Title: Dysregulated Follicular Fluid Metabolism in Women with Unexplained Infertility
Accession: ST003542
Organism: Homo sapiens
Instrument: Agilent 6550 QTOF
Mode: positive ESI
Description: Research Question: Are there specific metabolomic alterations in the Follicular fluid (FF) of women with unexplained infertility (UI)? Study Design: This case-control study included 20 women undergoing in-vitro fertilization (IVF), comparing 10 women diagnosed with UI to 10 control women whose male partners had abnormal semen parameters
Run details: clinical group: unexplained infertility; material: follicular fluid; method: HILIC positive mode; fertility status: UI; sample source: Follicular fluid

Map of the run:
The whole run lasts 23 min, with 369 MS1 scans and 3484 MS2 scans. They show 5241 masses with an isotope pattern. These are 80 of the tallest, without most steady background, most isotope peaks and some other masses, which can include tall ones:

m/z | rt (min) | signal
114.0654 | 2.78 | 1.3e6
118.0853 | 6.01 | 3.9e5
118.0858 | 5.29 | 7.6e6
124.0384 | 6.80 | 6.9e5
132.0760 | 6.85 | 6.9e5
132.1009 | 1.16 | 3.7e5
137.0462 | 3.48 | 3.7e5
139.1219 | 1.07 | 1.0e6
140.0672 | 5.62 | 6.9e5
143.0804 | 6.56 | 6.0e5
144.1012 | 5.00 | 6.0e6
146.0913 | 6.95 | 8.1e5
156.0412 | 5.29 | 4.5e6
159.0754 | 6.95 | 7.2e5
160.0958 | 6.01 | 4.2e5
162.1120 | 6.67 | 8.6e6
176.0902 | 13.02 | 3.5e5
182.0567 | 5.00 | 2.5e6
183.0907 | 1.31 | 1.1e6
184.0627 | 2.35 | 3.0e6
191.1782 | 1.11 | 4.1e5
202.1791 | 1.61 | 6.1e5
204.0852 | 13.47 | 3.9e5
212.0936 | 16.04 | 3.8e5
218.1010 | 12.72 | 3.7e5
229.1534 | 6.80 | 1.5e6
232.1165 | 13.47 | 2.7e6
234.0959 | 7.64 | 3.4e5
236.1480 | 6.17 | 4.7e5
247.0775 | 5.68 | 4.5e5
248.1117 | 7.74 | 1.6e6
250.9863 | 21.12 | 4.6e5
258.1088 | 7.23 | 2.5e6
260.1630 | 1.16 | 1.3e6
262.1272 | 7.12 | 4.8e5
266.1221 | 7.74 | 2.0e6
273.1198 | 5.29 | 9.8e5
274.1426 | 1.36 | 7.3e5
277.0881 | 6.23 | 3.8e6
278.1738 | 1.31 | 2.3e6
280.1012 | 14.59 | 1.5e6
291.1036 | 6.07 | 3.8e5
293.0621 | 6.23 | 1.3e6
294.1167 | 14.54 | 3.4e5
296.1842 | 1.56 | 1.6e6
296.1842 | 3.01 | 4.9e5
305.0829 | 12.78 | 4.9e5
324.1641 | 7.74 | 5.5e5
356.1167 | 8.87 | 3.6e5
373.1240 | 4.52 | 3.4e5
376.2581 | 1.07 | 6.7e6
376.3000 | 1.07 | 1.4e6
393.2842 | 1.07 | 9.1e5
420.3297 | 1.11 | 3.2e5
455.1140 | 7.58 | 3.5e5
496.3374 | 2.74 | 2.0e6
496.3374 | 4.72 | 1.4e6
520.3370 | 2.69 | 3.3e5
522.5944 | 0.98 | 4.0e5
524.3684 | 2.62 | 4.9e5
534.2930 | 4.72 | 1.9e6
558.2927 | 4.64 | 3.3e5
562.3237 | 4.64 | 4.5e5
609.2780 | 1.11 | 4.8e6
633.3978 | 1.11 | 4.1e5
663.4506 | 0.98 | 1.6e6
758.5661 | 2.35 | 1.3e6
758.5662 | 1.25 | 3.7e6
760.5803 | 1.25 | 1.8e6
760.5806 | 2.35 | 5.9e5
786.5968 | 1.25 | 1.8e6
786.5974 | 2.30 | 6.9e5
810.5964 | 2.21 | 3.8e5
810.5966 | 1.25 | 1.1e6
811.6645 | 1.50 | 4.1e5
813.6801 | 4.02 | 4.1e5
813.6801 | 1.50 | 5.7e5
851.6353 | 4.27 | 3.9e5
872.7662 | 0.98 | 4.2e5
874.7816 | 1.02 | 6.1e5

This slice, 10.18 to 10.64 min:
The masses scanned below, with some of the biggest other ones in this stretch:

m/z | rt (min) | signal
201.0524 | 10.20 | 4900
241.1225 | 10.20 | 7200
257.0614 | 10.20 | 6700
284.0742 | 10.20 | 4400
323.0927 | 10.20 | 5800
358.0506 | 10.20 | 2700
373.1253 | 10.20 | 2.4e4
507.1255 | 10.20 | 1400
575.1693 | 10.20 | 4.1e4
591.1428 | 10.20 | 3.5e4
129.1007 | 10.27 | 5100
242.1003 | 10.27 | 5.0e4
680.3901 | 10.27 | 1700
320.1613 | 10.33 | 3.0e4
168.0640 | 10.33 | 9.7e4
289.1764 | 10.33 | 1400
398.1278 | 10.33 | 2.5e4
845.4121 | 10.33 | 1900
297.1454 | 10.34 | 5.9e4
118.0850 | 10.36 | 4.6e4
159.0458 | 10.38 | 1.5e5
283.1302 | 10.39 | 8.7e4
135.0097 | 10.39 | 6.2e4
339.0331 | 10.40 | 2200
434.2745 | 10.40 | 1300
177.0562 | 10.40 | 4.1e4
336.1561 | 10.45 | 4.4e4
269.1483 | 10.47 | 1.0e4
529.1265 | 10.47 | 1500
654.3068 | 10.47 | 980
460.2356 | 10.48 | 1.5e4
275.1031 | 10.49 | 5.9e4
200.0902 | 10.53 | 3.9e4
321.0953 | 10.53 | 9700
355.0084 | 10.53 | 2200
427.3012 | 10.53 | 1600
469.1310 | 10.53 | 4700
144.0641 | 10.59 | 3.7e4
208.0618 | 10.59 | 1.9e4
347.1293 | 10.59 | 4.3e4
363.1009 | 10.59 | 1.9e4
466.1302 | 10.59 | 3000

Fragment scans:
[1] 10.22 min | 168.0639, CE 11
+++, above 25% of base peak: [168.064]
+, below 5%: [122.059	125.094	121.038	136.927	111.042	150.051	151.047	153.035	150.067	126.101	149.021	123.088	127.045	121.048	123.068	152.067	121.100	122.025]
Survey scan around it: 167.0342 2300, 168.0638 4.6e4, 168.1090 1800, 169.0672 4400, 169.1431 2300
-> Precursor loses CH2O2 to 122.059. No confident formula. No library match.

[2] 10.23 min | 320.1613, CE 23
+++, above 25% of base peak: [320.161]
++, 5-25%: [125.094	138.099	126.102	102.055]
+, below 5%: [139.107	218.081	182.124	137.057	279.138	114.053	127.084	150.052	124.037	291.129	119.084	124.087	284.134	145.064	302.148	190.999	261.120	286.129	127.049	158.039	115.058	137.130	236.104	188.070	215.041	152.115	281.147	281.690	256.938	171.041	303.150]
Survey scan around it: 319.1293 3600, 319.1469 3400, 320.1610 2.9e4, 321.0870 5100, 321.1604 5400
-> By mass alone: 127.049 C5H7N2O2+, 126.102 C6H12N3+, 119.084 C9H11+. No confident formula. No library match.

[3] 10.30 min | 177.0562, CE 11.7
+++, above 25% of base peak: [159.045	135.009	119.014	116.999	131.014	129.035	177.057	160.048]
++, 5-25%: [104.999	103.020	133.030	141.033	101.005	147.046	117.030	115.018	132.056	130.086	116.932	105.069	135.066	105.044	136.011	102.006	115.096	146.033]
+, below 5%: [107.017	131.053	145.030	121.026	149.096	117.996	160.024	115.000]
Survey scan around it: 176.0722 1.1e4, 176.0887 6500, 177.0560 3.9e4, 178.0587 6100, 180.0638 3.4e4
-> Reads as aluminium adduct ion (AlC5H12NO4+).

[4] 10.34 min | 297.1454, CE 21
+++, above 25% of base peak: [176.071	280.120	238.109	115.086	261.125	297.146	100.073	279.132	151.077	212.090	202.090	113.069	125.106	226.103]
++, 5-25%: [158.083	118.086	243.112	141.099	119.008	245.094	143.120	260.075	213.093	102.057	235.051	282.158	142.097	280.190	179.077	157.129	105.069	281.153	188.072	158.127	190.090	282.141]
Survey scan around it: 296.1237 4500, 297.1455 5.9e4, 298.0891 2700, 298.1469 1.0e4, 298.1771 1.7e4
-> By mass alone: 125.106 C7H13N2+, 113.069 C5H9N2O+, 105.069 C8H9+. No confident formula. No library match.

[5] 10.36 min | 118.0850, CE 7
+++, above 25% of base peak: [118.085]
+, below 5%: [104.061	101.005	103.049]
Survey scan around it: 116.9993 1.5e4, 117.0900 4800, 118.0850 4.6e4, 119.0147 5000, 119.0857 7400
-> Composition C5H12NO2+; not identified further. This scan alone may not settle the call.

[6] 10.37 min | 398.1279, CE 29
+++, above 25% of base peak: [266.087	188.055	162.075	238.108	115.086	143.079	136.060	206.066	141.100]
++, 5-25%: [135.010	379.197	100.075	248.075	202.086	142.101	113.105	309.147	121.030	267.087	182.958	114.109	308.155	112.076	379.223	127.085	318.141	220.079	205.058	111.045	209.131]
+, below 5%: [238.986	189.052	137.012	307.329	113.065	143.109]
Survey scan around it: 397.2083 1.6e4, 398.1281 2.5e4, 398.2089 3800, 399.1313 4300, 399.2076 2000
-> Fragment formulas: 188.055 C8H6N5O+, 162.075 C7H8N5+. Ion C15H20N5O8+, likely [M+H]+ of C15H19N5O8; structure open.
Structure candidates for C15H19N5O8 [M+H]+, most likely first: CC(C(=O)O)C(Nc1ncnc2c1ncn2C1OC(CO)C(O)C1O)C(=O)O (0.29); COC(=O)CC(Nc1ncnc2c1ncn2C1OC(CO)C(O)C1O)C(=O)O (in silico) (0.04); COC(=O)C(CC(=O)O)Nc1ncnc2c1ncn2C1OC(CO)C(O)C1O (in silico) (0.04); something else (0.63)

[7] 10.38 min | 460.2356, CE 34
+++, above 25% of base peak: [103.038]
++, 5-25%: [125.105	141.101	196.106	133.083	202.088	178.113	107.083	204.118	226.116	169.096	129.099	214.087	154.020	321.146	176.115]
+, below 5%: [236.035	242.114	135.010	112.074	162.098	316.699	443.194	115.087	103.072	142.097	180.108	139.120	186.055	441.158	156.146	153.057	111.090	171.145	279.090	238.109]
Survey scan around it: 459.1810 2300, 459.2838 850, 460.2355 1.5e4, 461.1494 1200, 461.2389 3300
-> By mass alone: 141.101 C7H13N2O+, 103.038 C4H7O3+. No confident formula. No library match.

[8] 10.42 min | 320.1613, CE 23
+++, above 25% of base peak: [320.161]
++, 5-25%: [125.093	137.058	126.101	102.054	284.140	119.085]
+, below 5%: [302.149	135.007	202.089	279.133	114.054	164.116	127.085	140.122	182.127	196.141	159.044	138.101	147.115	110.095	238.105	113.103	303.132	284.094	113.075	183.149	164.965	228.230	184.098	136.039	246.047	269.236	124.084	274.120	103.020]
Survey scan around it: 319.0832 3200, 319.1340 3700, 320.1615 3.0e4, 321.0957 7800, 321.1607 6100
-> Precursor loses H2O to 302.149, 2 H2O to 284.140. By mass alone: 138.101 C7H12N3+, 127.085 C6H11N2O+, 119.085 C9H11+, 114.054 C5H8NO2+, 102.054 C4H8NO2+. No confident formula. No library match.

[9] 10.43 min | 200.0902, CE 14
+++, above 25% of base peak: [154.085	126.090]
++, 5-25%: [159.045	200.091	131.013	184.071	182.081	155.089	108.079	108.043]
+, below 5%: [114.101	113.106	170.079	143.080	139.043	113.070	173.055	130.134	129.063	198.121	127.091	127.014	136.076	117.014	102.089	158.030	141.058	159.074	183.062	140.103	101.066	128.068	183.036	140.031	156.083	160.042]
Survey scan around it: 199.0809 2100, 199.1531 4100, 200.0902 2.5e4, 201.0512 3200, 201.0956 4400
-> Precursor loses CH2O2 to 154.085, C2H2O3 to 126.090. Best ion formula, uncertain: C9H14NO4+. This spectrum alone may not be enough to confirm it.

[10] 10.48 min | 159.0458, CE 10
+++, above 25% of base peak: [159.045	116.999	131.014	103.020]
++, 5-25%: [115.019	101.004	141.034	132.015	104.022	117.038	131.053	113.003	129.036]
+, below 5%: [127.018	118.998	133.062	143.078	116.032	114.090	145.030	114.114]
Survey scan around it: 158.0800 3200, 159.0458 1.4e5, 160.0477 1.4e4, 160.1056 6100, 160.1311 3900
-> Precursor loses H2O to 141.034, C2H4 to 131.014, C3H6 to 116.999, C2H6O to 113.003. No confident formula. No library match.

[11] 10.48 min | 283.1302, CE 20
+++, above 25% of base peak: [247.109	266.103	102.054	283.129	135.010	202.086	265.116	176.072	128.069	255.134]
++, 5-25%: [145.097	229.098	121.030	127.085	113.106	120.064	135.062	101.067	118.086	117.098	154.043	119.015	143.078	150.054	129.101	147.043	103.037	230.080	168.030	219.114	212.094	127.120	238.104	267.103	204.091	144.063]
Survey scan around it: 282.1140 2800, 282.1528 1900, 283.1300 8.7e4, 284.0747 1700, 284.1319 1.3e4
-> Precursor loses NH3 to 266.103, CO to 255.134, 2 H2O to 247.109, 3 H2O to 229.098. Ion C10H23N2O5S+, likely [M+H]+ of C10H22N2O5S; structure open.

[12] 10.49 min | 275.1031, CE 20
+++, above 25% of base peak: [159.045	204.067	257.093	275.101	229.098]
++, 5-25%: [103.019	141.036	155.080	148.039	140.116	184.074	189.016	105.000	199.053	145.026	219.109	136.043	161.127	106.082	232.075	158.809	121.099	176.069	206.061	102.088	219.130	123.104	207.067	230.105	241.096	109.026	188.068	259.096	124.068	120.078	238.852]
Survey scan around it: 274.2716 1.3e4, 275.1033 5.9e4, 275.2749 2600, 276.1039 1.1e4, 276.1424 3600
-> Precursor loses H2O to 257.093, CH2O2 to 229.098. By mass alone: 161.127 C7H17N2O2+, 155.080 C7H11N2O2+. No confident formula. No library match.

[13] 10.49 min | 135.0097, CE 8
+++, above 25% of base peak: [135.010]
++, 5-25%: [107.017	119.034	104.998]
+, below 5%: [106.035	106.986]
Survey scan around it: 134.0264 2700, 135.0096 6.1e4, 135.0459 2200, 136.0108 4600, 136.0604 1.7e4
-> Precursor loses CH2O to 104.998. No confident formula. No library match.

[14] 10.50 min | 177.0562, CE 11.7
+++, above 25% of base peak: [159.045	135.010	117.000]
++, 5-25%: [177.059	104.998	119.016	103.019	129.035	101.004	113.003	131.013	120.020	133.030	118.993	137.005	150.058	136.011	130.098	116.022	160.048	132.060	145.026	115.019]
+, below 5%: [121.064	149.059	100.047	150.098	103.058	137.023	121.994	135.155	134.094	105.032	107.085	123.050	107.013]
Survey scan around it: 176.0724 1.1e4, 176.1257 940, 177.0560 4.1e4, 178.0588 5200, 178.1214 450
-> Reads as aluminium adduct ion (AlC5H12NO4+).

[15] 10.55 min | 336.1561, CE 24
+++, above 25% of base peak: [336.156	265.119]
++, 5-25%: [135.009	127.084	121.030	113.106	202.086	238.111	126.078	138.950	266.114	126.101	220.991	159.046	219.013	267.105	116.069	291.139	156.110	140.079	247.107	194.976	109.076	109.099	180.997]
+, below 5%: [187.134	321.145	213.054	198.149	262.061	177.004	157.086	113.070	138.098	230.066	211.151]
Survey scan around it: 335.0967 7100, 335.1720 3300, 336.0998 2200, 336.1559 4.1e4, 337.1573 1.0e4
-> By mass alone: 126.101 C6H12N3+, 113.106 C6H13N2+. No confident formula. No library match.

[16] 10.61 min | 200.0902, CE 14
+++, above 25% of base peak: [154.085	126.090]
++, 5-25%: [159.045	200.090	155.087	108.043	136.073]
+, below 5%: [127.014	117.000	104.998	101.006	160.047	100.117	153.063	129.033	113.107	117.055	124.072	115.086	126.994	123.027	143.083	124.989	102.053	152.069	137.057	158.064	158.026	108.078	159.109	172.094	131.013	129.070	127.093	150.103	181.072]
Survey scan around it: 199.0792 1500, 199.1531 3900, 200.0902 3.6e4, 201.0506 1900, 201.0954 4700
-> Precursor loses CH2O2 to 154.085, C2H2O3 to 126.090. Best ion formula, uncertain: C9H14NO4+. This spectrum alone may not be enough to confirm it.

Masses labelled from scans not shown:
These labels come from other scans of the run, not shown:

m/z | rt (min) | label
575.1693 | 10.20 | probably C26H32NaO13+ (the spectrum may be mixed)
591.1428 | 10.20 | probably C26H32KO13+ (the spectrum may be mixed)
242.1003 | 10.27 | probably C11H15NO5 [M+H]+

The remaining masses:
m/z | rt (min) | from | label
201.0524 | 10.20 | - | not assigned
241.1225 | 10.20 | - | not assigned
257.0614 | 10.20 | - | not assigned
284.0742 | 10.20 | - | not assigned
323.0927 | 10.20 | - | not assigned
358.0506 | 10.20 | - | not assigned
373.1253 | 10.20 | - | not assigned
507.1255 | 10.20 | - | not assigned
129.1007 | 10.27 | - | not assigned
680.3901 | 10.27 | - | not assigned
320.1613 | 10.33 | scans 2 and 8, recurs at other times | not assigned (perhaps background, or a peak's tail)
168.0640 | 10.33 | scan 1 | not assigned
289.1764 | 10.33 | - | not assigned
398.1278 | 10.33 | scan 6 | probably C15H19N5O8 [M+H]+
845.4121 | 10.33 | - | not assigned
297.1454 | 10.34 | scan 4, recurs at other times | not assigned (perhaps background, or a peak's tail)
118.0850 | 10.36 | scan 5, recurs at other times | probably C5H12NO2+ (perhaps background, or a peak's tail)
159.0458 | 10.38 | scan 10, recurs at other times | not assigned (perhaps background, or a peak's tail)
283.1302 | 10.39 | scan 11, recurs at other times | probably C10H22N2O5S [M+H]+ (perhaps background, or a peak's tail)
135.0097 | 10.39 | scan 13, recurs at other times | not assigned (perhaps background, or a peak's tail)
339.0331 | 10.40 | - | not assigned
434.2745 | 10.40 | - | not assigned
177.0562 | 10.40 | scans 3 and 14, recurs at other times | probably an aluminium adduct ion (perhaps background, or a peak's tail)
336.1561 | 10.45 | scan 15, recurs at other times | not assigned (perhaps background, or a peak's tail)
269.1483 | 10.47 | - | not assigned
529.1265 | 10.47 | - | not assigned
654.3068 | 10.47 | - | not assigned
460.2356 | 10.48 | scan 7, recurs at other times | not assigned (perhaps background, or a peak's tail)
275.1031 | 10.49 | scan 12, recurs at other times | not assigned (perhaps background, or a peak's tail)
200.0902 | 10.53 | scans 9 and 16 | tentatively C9H14NO4+
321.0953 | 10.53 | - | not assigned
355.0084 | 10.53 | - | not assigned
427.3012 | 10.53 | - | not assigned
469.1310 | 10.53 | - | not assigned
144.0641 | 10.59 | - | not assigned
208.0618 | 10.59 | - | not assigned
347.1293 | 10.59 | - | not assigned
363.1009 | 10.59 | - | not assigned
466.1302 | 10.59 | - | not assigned